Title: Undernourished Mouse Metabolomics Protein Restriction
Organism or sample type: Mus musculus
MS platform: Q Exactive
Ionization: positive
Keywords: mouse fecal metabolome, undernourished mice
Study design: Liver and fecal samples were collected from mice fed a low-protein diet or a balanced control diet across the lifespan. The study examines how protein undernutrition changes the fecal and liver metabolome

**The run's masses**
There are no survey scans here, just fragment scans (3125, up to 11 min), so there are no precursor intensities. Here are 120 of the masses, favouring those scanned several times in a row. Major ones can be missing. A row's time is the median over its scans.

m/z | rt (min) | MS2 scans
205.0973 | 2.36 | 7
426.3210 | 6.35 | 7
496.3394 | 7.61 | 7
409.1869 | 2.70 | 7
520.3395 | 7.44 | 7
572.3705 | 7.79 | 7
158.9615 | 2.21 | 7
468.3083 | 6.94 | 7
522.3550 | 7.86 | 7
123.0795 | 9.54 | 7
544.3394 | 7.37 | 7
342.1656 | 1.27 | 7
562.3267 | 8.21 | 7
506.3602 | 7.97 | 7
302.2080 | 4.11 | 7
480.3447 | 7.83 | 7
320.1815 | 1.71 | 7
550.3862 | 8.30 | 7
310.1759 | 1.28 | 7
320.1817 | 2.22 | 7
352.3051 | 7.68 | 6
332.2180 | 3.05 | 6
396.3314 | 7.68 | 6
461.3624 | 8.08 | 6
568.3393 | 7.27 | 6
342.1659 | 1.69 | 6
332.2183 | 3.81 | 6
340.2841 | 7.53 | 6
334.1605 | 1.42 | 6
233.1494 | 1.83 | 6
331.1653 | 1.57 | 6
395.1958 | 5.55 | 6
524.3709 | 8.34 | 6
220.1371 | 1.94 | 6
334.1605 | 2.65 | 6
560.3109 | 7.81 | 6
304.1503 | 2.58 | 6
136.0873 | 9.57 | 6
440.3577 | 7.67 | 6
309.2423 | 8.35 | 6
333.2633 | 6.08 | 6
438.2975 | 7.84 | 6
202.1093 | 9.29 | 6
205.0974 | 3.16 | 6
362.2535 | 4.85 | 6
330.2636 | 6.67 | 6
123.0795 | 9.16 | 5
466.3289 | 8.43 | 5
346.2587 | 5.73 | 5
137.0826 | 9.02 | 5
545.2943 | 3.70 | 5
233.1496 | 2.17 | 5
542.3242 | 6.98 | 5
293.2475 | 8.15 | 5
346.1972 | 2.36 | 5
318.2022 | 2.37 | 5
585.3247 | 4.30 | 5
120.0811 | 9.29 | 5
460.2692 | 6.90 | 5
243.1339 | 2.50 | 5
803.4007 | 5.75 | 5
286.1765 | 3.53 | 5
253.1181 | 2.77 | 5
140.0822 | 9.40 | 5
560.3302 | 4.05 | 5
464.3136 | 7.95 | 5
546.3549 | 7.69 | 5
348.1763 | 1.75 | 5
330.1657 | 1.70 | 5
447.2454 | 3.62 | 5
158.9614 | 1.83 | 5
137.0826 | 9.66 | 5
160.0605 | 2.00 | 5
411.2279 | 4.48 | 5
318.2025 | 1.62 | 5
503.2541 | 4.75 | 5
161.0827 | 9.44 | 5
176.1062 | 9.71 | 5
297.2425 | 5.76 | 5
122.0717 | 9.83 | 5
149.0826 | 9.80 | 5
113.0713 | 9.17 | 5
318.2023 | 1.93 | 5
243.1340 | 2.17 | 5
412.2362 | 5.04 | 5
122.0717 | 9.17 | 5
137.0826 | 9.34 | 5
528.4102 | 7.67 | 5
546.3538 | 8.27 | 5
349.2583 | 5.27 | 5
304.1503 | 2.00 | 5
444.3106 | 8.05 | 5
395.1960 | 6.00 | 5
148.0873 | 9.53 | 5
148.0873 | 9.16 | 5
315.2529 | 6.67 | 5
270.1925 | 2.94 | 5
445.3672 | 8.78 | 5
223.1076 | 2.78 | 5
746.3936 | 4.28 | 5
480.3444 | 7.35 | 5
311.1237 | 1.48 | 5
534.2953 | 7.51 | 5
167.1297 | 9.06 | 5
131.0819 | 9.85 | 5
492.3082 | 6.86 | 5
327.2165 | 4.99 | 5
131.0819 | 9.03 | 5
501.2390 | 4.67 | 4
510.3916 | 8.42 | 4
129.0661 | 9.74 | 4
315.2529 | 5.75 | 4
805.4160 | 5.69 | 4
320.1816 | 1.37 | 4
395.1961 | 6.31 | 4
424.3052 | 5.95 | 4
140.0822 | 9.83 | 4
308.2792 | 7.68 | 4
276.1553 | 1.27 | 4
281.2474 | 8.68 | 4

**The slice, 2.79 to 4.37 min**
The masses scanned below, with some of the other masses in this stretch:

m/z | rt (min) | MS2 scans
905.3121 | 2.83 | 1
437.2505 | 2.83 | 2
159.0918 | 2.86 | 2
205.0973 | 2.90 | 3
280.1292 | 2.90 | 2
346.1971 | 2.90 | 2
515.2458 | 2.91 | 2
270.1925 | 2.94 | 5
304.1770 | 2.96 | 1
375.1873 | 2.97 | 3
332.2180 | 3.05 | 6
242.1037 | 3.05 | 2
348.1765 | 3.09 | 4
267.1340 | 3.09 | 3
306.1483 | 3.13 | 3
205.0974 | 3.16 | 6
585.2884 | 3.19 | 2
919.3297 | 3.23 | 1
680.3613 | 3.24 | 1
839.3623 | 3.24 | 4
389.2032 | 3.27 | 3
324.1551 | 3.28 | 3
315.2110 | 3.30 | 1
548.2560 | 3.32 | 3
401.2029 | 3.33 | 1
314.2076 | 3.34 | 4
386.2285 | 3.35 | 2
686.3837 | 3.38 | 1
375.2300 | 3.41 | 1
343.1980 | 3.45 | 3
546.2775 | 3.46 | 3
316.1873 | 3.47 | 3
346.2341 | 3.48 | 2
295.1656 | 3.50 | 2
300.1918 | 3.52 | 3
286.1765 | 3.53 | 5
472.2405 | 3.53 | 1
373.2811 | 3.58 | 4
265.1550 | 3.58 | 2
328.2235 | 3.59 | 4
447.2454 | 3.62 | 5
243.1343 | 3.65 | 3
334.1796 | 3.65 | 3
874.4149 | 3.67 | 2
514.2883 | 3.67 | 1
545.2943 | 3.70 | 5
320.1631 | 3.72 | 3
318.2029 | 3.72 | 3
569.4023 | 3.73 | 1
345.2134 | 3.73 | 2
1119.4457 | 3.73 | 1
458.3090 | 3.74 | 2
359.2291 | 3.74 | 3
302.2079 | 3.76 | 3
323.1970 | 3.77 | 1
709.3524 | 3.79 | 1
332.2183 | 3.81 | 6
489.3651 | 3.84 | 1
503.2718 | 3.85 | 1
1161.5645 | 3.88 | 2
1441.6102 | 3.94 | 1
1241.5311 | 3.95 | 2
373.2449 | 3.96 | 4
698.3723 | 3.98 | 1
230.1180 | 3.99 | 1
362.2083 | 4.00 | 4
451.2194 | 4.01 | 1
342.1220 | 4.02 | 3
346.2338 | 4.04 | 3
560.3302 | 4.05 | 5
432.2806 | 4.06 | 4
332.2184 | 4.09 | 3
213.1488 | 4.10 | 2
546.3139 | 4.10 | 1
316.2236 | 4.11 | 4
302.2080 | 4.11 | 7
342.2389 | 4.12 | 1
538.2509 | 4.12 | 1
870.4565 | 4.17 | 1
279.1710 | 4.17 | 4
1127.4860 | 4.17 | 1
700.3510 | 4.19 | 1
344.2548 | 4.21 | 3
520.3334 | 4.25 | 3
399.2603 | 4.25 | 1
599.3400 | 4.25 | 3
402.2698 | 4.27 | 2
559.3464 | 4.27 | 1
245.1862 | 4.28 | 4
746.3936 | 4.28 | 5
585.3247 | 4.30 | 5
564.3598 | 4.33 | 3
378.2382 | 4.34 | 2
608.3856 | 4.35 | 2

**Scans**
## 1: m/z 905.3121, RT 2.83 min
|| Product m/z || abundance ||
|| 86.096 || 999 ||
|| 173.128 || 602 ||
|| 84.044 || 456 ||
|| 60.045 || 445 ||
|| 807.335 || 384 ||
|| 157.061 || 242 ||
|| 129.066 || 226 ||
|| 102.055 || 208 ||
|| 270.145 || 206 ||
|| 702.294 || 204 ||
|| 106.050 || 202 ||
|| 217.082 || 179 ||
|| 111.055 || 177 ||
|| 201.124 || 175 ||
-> Precursor loses H3PO4 to 807.335. Low-mass fragments fit 173.128 C8H17N2O2+, 157.061 C6H9N2O3+, 129.066 C5H9N2O2+, 111.055 C5H7N2O+, 106.050 C3H8NO3+, 102.055 C4H8NO2+, 86.096 C5H12N+, 84.044 C4H6NO+, 60.045 C2H6NO+. No confident formula. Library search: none.

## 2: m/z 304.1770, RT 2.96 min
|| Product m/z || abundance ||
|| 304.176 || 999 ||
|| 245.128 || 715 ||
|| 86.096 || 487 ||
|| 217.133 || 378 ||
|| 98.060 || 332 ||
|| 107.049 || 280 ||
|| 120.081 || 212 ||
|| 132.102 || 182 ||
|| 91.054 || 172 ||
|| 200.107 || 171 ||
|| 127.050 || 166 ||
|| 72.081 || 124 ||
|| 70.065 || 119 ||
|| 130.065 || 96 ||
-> Likely formula C15H21N5O2 ([M+H]+, ion C15H22N5O2+).
Assigned peaks:
  70.065 = C4H8N+
  72.081 = C4H10N+
  86.096 = C5H12N+
  91.054 = C7H7+
  98.060 = C5H8NO+
  107.049 = C7H7O+ (loss of C8H15N5O)
  120.081 = C8H10N+ (loss of C7H12N4O2)
  127.050 = C5H7N2O2+ (loss of C10H15N3)
  130.065 = C9H8N+ (loss of C6H14N4O2)
  132.102 = C6H14NO2+ (loss of C9H8N4)
  200.107 = C13H14NO+ (loss of C2H8N4O)
  217.133 = C13H17N2O+ (loss of C2H5N3O)
  245.128 = C14H17N2O2+ (loss of CH5N3)
  304.176 = C15H22N5O2+ precursor
Structure candidates for C15H21N5O2 [M+H]+, most likely first:
  48% N=C(N)NCCCC1NC(=O)C(Cc2ccccc2)NC1=O
  52% not listed

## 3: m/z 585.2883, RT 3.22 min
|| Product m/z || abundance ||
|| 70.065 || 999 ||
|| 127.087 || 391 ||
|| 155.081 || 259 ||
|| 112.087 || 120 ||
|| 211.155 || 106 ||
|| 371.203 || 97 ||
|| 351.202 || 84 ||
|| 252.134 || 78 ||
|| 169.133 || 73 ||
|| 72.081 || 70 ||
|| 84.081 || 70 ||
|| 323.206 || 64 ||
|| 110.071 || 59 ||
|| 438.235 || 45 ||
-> Likely formula C25H40N6O10 ([M+H]+, ion C25H41N6O10+). Likely class: Polypeptides. A better scan would help confirm this.
Assigned peaks:
  70.065 = C4H8N+
  72.081 = C4H10N+
  84.081 = C5H10N+
  110.071 = C5H8N3+
  112.087 = C5H10N3+
  127.087 = C6H11N2O+
  155.081 = C7H11N2O2+
  169.133 = C9H17N2O+
  211.155 = C10H19N4O+
  252.134 = C12H18N3O3+
  351.202 = C17H27N4O4+
  438.235 = C20H32N5O6+ (loss of C5H9NO4)
Structure candidates for C25H40N6O10 [M+H]+, most likely first:
  17% CC(C)C(NC(=O)C1CCCN1C(=O)C1CCCN1C(=O)CN)C(=O)NC(CO)C(=O)NC(CCC(=O)O)C(=O)O (in silico)
  83% not listed

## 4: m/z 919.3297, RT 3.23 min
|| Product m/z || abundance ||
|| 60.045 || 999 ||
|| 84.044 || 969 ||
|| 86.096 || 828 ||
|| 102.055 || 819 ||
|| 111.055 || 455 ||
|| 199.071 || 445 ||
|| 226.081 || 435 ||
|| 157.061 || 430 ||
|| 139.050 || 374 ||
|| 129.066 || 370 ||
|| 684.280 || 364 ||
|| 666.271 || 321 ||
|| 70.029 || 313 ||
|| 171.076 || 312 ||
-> Low-mass fragments fit 171.076 C7H11N2O3+, 157.061 C6H9N2O3+, 139.050 C6H7N2O2+, 129.066 C5H9N2O2+, 111.055 C5H7N2O+, 102.055 C4H8NO2+, 86.096 C5H12N+, 84.044 C4H6NO+, 70.029 C3H4NO+, 60.045 C2H6NO+. No confident formula. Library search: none.

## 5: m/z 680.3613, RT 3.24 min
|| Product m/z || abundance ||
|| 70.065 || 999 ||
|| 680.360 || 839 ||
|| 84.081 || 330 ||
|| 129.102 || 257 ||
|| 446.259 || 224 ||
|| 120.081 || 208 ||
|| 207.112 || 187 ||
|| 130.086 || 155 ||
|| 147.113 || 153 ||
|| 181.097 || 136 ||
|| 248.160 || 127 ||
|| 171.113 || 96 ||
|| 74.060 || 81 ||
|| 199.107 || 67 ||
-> Likely formula C31H49N7O10 ([M+H]+, ion C31H50N7O10+).
Assigned peaks:
  70.065 = C4H8N+
  74.060 = C3H8NO+
  84.081 = C5H10N+
  120.081 = C8H10N+
  129.102 = C6H13N2O+
  130.086 = C6H12NO2+
  147.113 = C6H15N2O2+
  171.113 = C8H15N2O2+
  181.097 = C9H13N2O2+
  199.107 = C9H15N2O3+
  207.112 = C11H15N2O2+
  248.160 = C10H22N3O4+
  446.259 = C19H36N5O7+
  680.360 = C31H50N7O10+ precursor
Structure candidates for C31H49N7O10 [M+H]+, most likely first:
  19% CC(O)C(NC(=O)C(NC(=O)C1CCCN1C(=O)C(Cc1ccccc1)NC(=O)C(N)CO)C(C)O)C(=O)NC(CCCCN)C(=O)O (in silico)
  81% not listed

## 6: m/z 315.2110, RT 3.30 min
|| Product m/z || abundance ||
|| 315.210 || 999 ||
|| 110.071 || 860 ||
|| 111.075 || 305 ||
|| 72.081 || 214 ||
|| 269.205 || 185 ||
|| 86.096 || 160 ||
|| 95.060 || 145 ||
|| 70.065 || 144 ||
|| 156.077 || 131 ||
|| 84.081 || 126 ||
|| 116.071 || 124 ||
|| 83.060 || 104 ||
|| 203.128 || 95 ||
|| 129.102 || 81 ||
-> The ion is C15H28N3O4+. The selected precursor is its M+1 isotope peak.

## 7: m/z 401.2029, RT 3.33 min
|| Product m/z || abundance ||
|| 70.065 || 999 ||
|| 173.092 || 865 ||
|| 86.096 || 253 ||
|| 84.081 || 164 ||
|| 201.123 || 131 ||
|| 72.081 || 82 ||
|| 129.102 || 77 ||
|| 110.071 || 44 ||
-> Likely formula C17H28N4O7 ([M+H]+, ion C17H29N4O7+). Likely class: Polypeptides.
Assigned peaks:
  70.065 = C4H8N+
  72.081 = C4H10N+
  84.081 = C5H10N+
  86.096 = C5H12N+
  110.071 = C5H8N3+
  129.102 = C6H13N2O+
  173.092 = C7H13N2O3+
  201.123 = C9H17N2O3+
Structure candidates for C17H28N4O7 [M+H]+, most likely first:
  5% CC(C)CC(N)C(=O)NC(CC(=O)O)C(=O)N1CCCC1C(=O)NCC(=O)O (in silico)
  4% CC(C)CC(NC(=O)C(N)CC(=O)O)C(=O)N1CCCC1C(=O)NCC(=O)O (in silico)
  3% CCC(C)C(NC(=O)C(N)CC(=O)O)C(=O)N1CCCC1C(=O)NCC(=O)O (in silico)
  88% not listed

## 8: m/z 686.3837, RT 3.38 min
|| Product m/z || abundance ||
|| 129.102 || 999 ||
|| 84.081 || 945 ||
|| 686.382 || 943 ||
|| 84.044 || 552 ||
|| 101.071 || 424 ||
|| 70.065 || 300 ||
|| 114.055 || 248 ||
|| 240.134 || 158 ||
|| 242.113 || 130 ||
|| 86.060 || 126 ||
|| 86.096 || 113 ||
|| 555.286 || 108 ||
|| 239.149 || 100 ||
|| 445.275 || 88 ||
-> Ranked ion formulas (unconfirmed): C33H56N3O12+ 0.55. The first would be C33H55N3O12 as [M+H]+. Assuming C33H56N3O12+: fragment formulas: 445.275 C18H41N2O10+, 242.113 C10H16N3O4+, 240.134 C11H18N3O3+, 239.149 C10H23O6+, 129.102 C6H13N2O+, 114.055 C5H8NO2+, 101.071 C4H9N2O+, 86.096 C5H12N+, 86.060 C4H8NO+, 84.081 C5H10N+, 84.044 C4H6NO+, 70.065 C4H8N+. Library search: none.

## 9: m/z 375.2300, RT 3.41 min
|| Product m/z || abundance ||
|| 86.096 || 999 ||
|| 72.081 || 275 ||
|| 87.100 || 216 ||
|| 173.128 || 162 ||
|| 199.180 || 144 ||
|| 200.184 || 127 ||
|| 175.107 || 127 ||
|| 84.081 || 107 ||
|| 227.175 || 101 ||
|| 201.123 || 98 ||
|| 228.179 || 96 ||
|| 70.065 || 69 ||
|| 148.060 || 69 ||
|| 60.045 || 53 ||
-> Low-mass fragments fit 173.128 C8H17N2O2+, 148.060 C5H10NO4+, 86.096 C5H12N+, 84.081 C5H10N+, 72.081 C4H10N+, 70.065 C4H8N+, 60.045 C2H6NO+. Ranked ion formulas (unconfirmed): C18H35N2O4S+ 0.10. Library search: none.

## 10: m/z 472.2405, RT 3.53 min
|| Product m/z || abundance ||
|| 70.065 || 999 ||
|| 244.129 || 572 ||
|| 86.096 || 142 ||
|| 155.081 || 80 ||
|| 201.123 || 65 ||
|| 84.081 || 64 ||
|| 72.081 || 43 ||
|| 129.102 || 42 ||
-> The ion is C20H34N5O8+.
Assigned peaks:
  70.065 = C4H8N+
  72.081 = C4H10N+
  84.081 = C5H10N+
  86.096 = C5H12N+
  129.102 = C6H13N2O+
  155.081 = C7H11N2O2+
  201.123 = C9H17N2O3+
  244.129 = C10H18N3O4+

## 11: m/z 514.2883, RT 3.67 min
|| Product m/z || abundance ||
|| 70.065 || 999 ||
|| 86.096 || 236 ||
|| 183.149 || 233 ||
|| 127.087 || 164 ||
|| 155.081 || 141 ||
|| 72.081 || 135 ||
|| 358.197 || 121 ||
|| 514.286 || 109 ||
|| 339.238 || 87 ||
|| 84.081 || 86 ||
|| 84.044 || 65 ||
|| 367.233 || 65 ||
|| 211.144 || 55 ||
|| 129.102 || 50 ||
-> Likely formula C23H39N5O8 ([M+H]+, ion C23H40N5O8+). Likely class: Polypeptides.
Assigned peaks:
  70.065 = C4H8N+
  72.081 = C4H10N+
  84.044 = C4H6NO+
  84.081 = C5H10N+
  86.096 = C5H12N+
  127.087 = C6H11N2O+
  129.102 = C6H13N2O+
  155.081 = C7H11N2O2+
  183.149 = C10H19N2O+
  211.144 = C11H19N2O2+
  358.197 = C16H28N3O6+ (loss of C7H12N2O2)
  514.286 = C23H40N5O8+ precursor
Structure candidates for C23H39N5O8 [M+H]+, most likely first:
  18% CCC(C)C(NC(=O)C1CCCN1C(=O)CNC(=O)C(N)C(C)C)C(=O)NC(CCC(=O)O)C(=O)O (in silico)
  82% not listed

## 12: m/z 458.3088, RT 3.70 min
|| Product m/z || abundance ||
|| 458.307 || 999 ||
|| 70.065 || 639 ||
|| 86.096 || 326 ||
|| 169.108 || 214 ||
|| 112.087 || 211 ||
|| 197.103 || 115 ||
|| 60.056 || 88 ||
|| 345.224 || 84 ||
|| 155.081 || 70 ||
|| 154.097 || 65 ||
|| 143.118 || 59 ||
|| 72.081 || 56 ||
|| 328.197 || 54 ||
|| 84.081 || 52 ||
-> Likely formula C20H39N7O5 ([M+H]+, ion C20H40N7O5+).
Assigned peaks:
  70.065 = C4H8N+
  72.081 = C4H10N+
  84.081 = C5H10N+
  86.096 = C5H12N+
  112.087 = C5H10N3+
  143.118 = C7H15N2O+
  154.097 = C7H12N3O+
  155.081 = C7H11N2O2+
  169.108 = C7H13N4O+
  197.103 = C8H13N4O2+
  328.197 = C14H26N5O4+ (loss of C6H14N2O)
  345.224 = C14H29N6O4+ (loss of C6H11NO)
  458.307 = C20H40N7O5+ precursor

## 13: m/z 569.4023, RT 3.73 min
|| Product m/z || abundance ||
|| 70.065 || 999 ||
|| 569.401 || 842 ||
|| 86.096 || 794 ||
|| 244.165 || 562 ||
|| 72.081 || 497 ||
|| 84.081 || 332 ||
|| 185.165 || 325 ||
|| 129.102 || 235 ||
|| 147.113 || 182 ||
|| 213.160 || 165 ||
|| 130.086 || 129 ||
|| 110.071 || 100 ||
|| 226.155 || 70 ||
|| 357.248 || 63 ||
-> Likely formula C28H52N6O6 ([M+H]+, ion C28H53N6O6+). Likely class: Polypeptides.
Assigned peaks:
  70.065 = C4H8N+
  72.081 = C4H10N+
  84.081 = C5H10N+
  86.096 = C5H12N+
  110.071 = C5H8N3+
  129.102 = C6H13N2O+
  130.086 = C6H12NO2+
  147.113 = C6H15N2O2+
  185.165 = C10H21N2O+
  213.160 = C11H21N2O2+
  226.155 = C11H20N3O2+
  244.165 = C11H22N3O3+
  569.401 = C28H53N6O6+ precursor

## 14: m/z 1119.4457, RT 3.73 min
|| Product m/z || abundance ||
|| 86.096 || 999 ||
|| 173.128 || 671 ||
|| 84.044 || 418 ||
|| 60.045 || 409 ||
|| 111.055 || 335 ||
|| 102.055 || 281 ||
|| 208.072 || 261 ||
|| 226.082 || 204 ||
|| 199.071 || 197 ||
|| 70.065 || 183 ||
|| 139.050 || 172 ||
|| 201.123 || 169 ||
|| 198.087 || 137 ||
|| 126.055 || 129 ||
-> Low-mass fragments fit 173.128 C8H17N2O2+, 139.050 C6H7N2O2+, 126.055 C6H8NO2+, 111.055 C5H7N2O+, 102.055 C4H8NO2+, 86.096 C5H12N+, 84.044 C4H6NO+, 70.065 C4H8N+, 60.045 C2H6NO+. No confident formula. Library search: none.

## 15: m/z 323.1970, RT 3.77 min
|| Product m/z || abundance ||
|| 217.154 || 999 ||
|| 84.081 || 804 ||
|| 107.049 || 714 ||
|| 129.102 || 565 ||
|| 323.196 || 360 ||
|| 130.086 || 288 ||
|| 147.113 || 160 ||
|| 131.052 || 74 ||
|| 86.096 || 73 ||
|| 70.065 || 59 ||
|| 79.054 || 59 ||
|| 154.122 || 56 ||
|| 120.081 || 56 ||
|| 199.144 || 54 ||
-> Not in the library, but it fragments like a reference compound (CC(=O)NC(CCCCNCc1ccccc1O)C(=O)O) offset by +28.0313 = +C2H4. Formula C17H26N2O4, [M+H]+. The formula is firmer than the structure.
Assigned peaks:
  84.081 = C5H10N+
  107.049 = C7H7O+
  120.081 = C8H10N+
  129.102 = C6H13N2O+ (loss of C11H14O3)
  130.086 = C6H12NO2+ (loss of C11H15NO2)
  147.113 = C6H15N2O2+ (loss of C11H12O2)
  154.122 = C9H16NO+ (loss of C8H11NO3)
  199.144 = C10H19N2O2+ (loss of C7H8O2)
  217.154 = C10H21N2O3+ (loss of C7H6O)
  323.196 = C17H27N2O4+ precursor

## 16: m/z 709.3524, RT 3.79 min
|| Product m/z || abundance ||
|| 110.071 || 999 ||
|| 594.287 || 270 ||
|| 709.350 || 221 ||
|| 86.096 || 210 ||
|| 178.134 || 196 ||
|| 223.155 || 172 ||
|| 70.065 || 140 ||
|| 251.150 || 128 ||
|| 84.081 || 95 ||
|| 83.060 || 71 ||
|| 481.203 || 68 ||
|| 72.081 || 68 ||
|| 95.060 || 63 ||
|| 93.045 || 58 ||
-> Likely formula C31H48N8O11 ([M+H]+, ion C31H49N8O11+).
Assigned peaks:
  70.065 = C4H8N+
  72.081 = C4H10N+
  83.060 = C4H7N2+
  84.081 = C5H10N+
  86.096 = C5H12N+
  93.045 = C5H5N2+
  95.060 = C5H7N2+
  110.071 = C5H8N3+
  178.134 = C10H16N3+
  223.155 = C11H19N4O+
  251.150 = C12H19N4O2+
  481.203 = C20H29N6O8+
  594.287 = C26H40N7O9+ (loss of C5H9NO2)
  709.350 = C31H49N8O11+ precursor

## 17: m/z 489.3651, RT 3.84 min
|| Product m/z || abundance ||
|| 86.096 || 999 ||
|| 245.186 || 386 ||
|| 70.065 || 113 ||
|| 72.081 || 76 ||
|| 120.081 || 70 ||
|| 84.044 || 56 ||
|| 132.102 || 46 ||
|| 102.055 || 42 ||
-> The ion is C24H49N4O6+.
Assigned peaks:
  70.065 = C4H8N+
  72.081 = C4H10N+
  84.044 = C4H6NO+
  86.096 = C5H12N+
  102.055 = C4H8NO2+
  120.081 = C8H10N+
  132.102 = C6H14NO2+
  245.186 = C12H25N2O3+
Structure candidates for C12H24N2O3 [2M+H]+, most likely first:
  27% H-Leu-Ile-OH, CCC(C)C(NC(=O)C(N)CC(C)C)C(=O)O
  13% Leucylleucine, CC(C)CC(N)C(=O)NC(CC(C)C)C(=O)O
  11% Isoleucylisoleucine, CCC(C)C(N)C(=O)NC(C(=O)O)C(C)CC
  9% H-Ile-Leu-OH, CCC(C)C(N)C(=O)NC(CC(C)C)C(=O)O
  40% not listed

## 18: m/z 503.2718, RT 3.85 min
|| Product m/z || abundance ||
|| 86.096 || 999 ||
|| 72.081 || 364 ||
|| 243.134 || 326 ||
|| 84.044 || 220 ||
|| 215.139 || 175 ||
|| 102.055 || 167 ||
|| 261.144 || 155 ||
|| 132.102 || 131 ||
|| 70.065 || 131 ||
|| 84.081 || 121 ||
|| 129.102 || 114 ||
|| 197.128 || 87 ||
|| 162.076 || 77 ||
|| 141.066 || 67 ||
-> Likely formula C22H38N4O9 ([M+H]+, ion C22H39N4O9+). Likely class: Polypeptides.
Assigned peaks:
  70.065 = C4H8N+
  72.081 = C4H10N+
  84.044 = C4H6NO+
  84.081 = C5H10N+
  86.096 = C5H12N+
  102.055 = C4H8NO2+
  129.102 = C6H13N2O+
  132.102 = C6H14NO2+
  141.066 = C6H9N2O2+
  162.076 = C6H12NO4+
  197.128 = C10H17N2O2+
  215.139 = C10H19N2O3+
  243.134 = C11H19N2O4+
  261.144 = C11H21N2O5+

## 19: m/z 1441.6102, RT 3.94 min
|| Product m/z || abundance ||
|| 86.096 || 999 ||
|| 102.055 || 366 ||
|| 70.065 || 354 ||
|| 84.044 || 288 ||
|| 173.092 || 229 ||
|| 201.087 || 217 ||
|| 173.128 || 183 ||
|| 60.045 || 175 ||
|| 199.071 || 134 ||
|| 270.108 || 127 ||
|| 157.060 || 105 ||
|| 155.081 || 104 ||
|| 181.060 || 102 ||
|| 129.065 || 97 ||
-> Low-mass fragments fit 173.128 C8H17N2O2+, 173.092 C7H13N2O3+, 157.060 C6H9N2O3+, 155.081 C7H11N2O2+, 129.065 C5H9N2O2+, 102.055 C4H8NO2+, 86.096 C5H12N+, 84.044 C4H6NO+, 70.065 C4H8N+, 60.045 C2H6NO+. No confident formula. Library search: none.

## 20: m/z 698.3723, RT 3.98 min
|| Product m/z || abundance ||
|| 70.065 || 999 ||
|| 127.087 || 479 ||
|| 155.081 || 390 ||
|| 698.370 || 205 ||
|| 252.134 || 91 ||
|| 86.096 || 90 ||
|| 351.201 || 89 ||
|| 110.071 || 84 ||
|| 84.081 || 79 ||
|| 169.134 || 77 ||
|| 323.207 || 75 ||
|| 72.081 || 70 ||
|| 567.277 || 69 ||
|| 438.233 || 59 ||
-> Likely formula C31H51N7O11 ([M+H]+, ion C31H52N7O11+). Likely class: Polypeptides.
Assigned peaks:
  70.065 = C4H8N+
  72.081 = C4H10N+
  84.081 = C5H10N+
  86.096 = C5H12N+
  110.071 = C5H8N3+
  127.087 = C6H11N2O+
  155.081 = C7H11N2O2+
  169.134 = C9H17N2O+
  252.134 = C12H18N3O3+
  698.370 = C31H52N7O11+ precursor
Structure candidates for C31H51N7O11 [M+H]+, most likely first:
  7% CCC(C)C(NC(=O)C(CCC(=O)O)NC(=O)C(CO)NC(=O)C(NC(=O)C1CCCN1C(=O)C1CCCN1C(=O)CN)C(C)C)C(=O)O (in silico)
  6% CC(C)CC(NC(=O)C(CCC(=O)O)NC(=O)C(CO)NC(=O)C(NC(=O)C1CCCN1C(=O)C1CCCN1C(=O)CN)C(C)C)C(=O)O (in silico)
  87% not listed

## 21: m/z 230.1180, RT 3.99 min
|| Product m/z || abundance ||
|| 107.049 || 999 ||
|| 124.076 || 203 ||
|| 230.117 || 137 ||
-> The ion is C14H16NO2+.
Assigned peaks:
  107.049 = C7H7O+ (loss of C7H9NO)
  124.076 = C7H10NO+ (loss of C7H6O)
  230.117 = C14H16NO2+ precursor

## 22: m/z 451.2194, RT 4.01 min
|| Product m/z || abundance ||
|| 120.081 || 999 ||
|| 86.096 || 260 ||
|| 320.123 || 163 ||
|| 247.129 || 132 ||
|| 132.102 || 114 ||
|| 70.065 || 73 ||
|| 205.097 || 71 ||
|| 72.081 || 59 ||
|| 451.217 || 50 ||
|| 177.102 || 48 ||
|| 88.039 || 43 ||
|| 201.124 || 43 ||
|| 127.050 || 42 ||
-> Likely formula C21H30N4O7 ([M+H]+, ion C21H31N4O7+). Likely class: Polypeptides.
Assigned peaks:
  70.065 = C4H8N+
  72.081 = C4H10N+
  86.096 = C5H12N+
  88.039 = C3H6NO2+
  120.081 = C8H10N+
  127.050 = C5H7N2O2+
  132.102 = C6H14NO2+
  177.102 = C10H13N2O+
  201.124 = C9H17N2O3+
  205.097 = C11H13N2O2+
  247.129 = C10H19N2O5+
  320.123 = C15H18N3O5+ (loss of C6H13NO2)
  451.217 = C21H31N4O7+ precursor
Structure candidates for C21H30N4O7 [M+H]+, most likely first:
  12% CCC(C)C(NC(=O)C(CC(=O)O)NC(=O)CNC(=O)C(N)Cc1ccccc1)C(=O)O (in silico)
  3% CC(C)CC(NC(=O)C(CC(=O)O)NC(=O)CNC(=O)C(N)Cc1ccccc1)C(=O)O (in silico)
  85% not listed

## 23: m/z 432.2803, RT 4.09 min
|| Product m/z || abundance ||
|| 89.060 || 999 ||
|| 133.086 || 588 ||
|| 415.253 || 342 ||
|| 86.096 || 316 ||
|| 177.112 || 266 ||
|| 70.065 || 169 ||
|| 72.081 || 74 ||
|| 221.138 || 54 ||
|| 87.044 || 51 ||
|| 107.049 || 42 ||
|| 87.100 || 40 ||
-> The ion is C18H42NO10+. Likely class: Organooxygen compounds.
Assigned peaks:
  87.044 = C4H7O2+
  89.060 = C4H9O2+
  107.049 = C7H7O+
  133.086 = C6H13O3+
  177.112 = C8H17O4+
  221.138 = C10H21O5+
  415.253 = C18H39O10+ (loss of NH3)

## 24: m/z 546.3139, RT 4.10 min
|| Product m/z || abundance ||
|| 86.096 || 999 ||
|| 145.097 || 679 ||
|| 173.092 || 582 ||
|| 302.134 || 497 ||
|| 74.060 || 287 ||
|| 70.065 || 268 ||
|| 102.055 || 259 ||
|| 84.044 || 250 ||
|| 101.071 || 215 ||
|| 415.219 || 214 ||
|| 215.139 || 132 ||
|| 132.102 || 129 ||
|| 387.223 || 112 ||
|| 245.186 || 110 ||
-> Likely formula C24H43N5O9 ([M+H]+, ion C24H44N5O9+). Likely class: Carboxylic acids and derivatives.
Assigned peaks:
  70.065 = C4H8N+
  74.060 = C3H8NO+
  84.044 = C4H6NO+
  86.096 = C5H12N+
  101.071 = C4H9N2O+
  102.055 = C4H8NO2+
  132.102 = C6H14NO2+
  145.097 = C6H13N2O2+
  173.092 = C7H13N2O3+
  215.139 = C10H19N2O3+
  245.186 = C12H25N2O3+
  302.134 = C12H20N3O6+
  387.223 = C17H31N4O6+ (loss of C7H13NO3)
  415.219 = C18H31N4O7+ (loss of C6H13NO2)

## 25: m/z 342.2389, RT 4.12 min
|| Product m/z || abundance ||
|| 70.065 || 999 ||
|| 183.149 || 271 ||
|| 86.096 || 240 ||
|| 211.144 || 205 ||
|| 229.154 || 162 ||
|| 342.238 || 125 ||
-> C17H31N3O4, seen as [M+H]+. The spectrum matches diprotin A, CCC(C)C(N)C(=O)N1CCCC1C(=O)NC(C(=O)O)C(C)CC (MSI level 2). A positional isomer or stereoisomer could give the same spectrum.
Assigned peaks:
  70.065 = C4H8N+
  86.096 = C5H12N+
  183.149 = C10H19N2O+ (loss of C7H13NO3)
  211.144 = C11H19N2O2+ (loss of C6H13NO2)
  229.154 = C11H21N2O3+ (loss of C6H11NO)
  342.238 = C17H32N3O4+ precursor

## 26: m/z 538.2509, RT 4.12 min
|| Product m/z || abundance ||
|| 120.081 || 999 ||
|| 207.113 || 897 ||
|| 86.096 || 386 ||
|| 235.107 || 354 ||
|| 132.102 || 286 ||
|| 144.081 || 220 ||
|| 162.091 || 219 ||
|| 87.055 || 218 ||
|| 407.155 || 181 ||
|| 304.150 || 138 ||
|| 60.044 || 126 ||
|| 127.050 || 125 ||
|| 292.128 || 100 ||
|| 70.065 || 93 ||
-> Likely formula C24H35N5O9 ([M+H]+, ion C24H36N5O9+). Likely class: Polypeptides.
Assigned peaks:
  60.044 = C2H6NO+
  70.065 = C4H8N+
  86.096 = C5H12N+
  87.055 = C3H7N2O+
  120.081 = C8H10N+
  127.050 = C5H7N2O2+
  132.102 = C6H14NO2+
  144.081 = C10H10N+
  162.091 = C10H12NO+
  207.113 = C11H15N2O2+
  235.107 = C12H15N2O3+
  292.128 = C14H18N3O4+
  304.150 = C12H22N3O6+
  407.155 = C18H23N4O7+ (loss of C6H13NO2)
Structure candidates for C24H35N5O9 [M+H]+, most likely first:
  10% CC(C)CC(NC(=O)C(CC(=O)O)NC(=O)CNC(=O)C(Cc1ccccc1)NC(=O)C(N)CO)C(=O)O (in silico)
  3% CCC(C)C(NC(=O)C(CC(=O)O)NC(=O)CNC(=O)C(Cc1ccccc1)NC(=O)C(N)CO)C(=O)O (in silico)
  87% not listed

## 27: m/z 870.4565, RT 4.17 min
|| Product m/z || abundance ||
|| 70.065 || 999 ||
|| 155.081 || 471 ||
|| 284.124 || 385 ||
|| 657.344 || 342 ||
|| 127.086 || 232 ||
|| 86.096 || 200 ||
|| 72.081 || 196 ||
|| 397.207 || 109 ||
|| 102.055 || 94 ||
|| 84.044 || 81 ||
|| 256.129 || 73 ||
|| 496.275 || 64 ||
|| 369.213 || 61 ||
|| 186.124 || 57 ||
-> Likely formula C38H63N9O14 ([M+H]+, ion C38H64N9O14+).
Assigned peaks:
  70.065 = C4H8N+
  72.081 = C4H10N+
  84.044 = C4H6NO+
  86.096 = C5H12N+
  102.055 = C4H8NO2+
  127.086 = C6H11N2O+
  155.081 = C7H11N2O2+
  186.124 = C8H16N3O2+
  256.129 = C11H18N3O4+
  284.124 = C12H18N3O5+
  657.344 = C29H49N6O11+

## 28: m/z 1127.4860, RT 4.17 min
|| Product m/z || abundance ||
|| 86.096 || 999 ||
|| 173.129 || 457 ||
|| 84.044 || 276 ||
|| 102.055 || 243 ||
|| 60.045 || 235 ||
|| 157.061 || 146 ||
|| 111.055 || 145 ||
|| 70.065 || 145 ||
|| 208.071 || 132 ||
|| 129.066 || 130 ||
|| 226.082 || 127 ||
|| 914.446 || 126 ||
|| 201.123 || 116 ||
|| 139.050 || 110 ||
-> Low-mass fragments fit 173.129 C8H17N2O2+, 157.061 C6H9N2O3+, 139.050 C6H7N2O2+, 129.066 C5H9N2O2+, 111.055 C5H7N2O+, 102.055 C4H8NO2+, 86.096 C5H12N+, 84.044 C4H6NO+, 70.065 C4H8N+, 60.045 C2H6NO+. No confident formula. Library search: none.

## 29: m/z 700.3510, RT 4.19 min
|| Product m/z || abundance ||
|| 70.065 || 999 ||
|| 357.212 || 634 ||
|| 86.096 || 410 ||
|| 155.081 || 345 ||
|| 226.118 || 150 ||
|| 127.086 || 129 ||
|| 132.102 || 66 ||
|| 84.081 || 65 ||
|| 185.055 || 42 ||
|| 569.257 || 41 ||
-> Likely formula C30H49N7O12 ([M+H]+, ion C30H50N7O12+). Likely class: Carboxylic acids and derivatives.
Assigned peaks:
  70.065 = C4H8N+
  84.081 = C5H10N+
  86.096 = C5H12N+
  127.086 = C6H11N2O+
  132.102 = C6H14NO2+
  155.081 = C7H11N2O2+
  185.055 = C7H9N2O4+
  226.118 = C10H16N3O3+

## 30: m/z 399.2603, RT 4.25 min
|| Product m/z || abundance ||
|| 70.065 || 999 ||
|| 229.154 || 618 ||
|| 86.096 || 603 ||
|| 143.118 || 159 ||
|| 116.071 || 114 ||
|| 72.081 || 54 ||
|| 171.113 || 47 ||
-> Likely formula C19H34N4O5 ([M+H]+, ion C19H35N4O5+). Likely class: Polypeptides.
Assigned peaks:
  70.065 = C4H8N+
  72.081 = C4H10N+
  86.096 = C5H12N+
  116.071 = C5H10NO2+
  143.118 = C7H15N2O+
  171.113 = C8H15N2O2+
  229.154 = C11H21N2O3+ (loss of C8H14N2O2)
Structure candidates for C19H34N4O5 [M+H]+, most likely first:
  7% CCC(C)C(NC(=O)CN)C(=O)NC(C(=O)N1CCCC1C(=O)O)C(C)CC (in silico)
  6% CCC(C)C(NC(=O)CN)C(=O)NC(CC(C)C)C(=O)N1CCCC1C(=O)O (in silico)
  87% not listed

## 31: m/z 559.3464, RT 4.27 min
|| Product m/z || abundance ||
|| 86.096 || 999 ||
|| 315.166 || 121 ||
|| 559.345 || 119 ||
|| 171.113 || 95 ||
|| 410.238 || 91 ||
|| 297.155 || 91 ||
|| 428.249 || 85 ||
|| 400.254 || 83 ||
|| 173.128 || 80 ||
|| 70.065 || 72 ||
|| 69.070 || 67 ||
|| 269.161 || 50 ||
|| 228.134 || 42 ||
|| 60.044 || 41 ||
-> Likely formula C25H46N6O8 ([M+H]+, ion C25H47N6O8+). Likely class: Carboxylic acids and derivatives.
Assigned peaks:
  60.044 = C2H6NO+
  69.070 = C5H9+
  70.065 = C4H8N+
  86.096 = C5H12N+
  171.113 = C8H15N2O2+
  173.128 = C8H17N2O2+
  228.134 = C10H18N3O3+
  269.161 = C12H21N4O3+
  297.155 = C13H21N4O4+
  315.166 = C13H23N4O5+
  400.254 = C18H34N5O5+ (loss of C7H13NO3)
  410.238 = C19H32N5O5+ (loss of C6H15NO3)
  428.249 = C19H34N5O6+ (loss of C6H13NO2)
  559.345 = C25H47N6O8+ precursor

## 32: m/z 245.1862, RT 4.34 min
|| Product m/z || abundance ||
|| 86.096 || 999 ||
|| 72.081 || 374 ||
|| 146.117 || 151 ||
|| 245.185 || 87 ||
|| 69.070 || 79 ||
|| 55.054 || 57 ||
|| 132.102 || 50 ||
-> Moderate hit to H-Leu-Ile-OH, CCC(C)C(NC(=O)C(N)CC(C)C)C(=O)O; C12H24N2O3 as [M+H]+. The formula is firmer than the structure. (Organic acids and derivatives / Carboxylic acids and derivatives).
Assigned peaks:
  55.054 = C4H7+ (loss of C8H18N2O3)
  69.070 = C5H9+ (loss of C7H16N2O3)
  72.081 = C4H10N+ (loss of C8H15NO3)
  86.096 = C5H12N+ (loss of C7H13NO3)
  132.102 = C6H14NO2+ (loss of C6H11NO)
  146.117 = C7H16NO2+ (loss of C5H9NO)
  245.185 = C12H25N2O3+ precursor

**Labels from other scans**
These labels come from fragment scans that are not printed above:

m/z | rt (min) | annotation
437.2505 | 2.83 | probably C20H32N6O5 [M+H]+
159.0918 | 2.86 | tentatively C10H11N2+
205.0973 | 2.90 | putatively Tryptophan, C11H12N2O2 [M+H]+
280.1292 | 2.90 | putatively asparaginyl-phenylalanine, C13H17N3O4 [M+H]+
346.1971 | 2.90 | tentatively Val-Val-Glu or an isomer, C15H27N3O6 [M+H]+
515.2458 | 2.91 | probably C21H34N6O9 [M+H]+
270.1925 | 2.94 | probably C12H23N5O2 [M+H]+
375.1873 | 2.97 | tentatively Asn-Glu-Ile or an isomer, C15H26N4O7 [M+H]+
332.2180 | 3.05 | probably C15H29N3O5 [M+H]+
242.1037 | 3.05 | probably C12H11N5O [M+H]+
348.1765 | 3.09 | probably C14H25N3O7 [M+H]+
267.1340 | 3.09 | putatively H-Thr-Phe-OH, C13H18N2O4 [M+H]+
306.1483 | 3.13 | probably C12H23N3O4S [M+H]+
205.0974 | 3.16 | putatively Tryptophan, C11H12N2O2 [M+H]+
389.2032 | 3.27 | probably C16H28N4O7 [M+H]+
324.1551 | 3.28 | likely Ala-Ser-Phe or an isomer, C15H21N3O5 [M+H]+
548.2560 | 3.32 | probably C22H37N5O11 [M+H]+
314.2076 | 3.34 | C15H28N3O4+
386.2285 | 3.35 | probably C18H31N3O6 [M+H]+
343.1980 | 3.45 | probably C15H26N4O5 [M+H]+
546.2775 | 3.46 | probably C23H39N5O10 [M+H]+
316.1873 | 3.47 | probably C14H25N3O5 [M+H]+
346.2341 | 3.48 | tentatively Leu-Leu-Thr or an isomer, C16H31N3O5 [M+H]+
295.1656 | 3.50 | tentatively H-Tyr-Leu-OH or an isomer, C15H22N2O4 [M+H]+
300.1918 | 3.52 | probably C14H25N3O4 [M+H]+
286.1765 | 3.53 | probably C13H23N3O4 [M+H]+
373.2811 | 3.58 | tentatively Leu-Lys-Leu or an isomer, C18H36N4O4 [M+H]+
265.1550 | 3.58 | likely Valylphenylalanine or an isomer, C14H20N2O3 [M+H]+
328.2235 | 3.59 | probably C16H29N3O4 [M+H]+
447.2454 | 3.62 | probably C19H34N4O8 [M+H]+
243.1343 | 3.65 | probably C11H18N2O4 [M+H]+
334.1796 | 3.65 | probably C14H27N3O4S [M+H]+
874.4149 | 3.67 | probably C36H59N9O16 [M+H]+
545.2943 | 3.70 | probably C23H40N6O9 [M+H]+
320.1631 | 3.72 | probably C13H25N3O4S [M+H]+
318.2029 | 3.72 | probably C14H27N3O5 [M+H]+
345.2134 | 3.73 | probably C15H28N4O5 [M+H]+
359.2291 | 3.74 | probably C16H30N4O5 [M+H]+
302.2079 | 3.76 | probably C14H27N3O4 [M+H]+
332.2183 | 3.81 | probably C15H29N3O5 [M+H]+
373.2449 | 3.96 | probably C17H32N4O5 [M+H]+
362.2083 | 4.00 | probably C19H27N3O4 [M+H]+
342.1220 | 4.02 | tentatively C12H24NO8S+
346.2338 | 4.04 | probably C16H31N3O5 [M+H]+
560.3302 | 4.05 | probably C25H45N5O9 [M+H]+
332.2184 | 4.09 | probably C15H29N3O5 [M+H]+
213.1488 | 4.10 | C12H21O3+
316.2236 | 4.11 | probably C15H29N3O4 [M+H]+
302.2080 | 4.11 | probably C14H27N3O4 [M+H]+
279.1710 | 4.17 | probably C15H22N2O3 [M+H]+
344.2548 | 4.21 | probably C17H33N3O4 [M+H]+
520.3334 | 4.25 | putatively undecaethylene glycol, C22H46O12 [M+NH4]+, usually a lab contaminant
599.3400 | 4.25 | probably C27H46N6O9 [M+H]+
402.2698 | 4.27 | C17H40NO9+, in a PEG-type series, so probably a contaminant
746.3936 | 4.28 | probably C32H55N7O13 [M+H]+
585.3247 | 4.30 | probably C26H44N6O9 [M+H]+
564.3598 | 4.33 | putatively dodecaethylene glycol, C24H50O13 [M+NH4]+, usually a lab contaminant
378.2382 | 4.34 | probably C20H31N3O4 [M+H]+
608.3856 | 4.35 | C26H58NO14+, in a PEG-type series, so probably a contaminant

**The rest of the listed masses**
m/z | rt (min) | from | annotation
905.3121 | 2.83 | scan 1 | unknown
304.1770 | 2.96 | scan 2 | probably C15H21N5O2 [M+H]+
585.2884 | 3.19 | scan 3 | probably C25H40N6O10 [M+H]+
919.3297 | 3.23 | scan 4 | unknown
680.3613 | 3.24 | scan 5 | probably C31H49N7O10 [M+H]+
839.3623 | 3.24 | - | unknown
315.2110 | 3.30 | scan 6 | perhaps an isotope peak of C15H28N3O4+
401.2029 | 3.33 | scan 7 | probably C17H28N4O7 [M+H]+
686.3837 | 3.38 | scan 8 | unknown
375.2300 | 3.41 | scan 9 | unknown
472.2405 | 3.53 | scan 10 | C20H34N5O8+
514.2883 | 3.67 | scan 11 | probably C23H39N5O8 [M+H]+
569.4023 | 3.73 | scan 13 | probably C28H52N6O6 [M+H]+
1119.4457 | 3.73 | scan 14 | unknown
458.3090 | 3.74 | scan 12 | probably C20H39N7O5 [M+H]+
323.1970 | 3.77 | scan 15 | probably C17H26N2O4 [M+H]+
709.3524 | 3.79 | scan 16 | probably C31H48N8O11 [M+H]+
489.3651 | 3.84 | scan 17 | C24H49N4O6+
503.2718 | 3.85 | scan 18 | probably C22H38N4O9 [M+H]+
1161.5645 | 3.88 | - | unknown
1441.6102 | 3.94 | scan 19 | unknown
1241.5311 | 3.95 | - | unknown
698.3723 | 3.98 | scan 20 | probably C31H51N7O11 [M+H]+
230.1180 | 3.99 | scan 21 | C14H16NO2+
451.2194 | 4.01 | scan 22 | probably C21H30N4O7 [M+H]+
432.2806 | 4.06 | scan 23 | C18H42NO10+
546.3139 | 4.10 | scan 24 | probably C24H43N5O9 [M+H]+
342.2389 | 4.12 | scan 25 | putatively diprotin A or an isomer, C17H31N3O4 [M+H]+
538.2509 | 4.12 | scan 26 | probably C24H35N5O9 [M+H]+
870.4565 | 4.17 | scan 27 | probably C38H63N9O14 [M+H]+
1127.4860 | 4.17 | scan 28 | unknown
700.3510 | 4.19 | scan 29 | probably C30H49N7O12 [M+H]+
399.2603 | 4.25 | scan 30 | probably C19H34N4O5 [M+H]+
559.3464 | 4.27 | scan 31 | probably C25H46N6O8 [M+H]+
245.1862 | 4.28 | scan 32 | tentatively H-Leu-Ile-OH or an isomer, C12H24N2O3 [M+H]+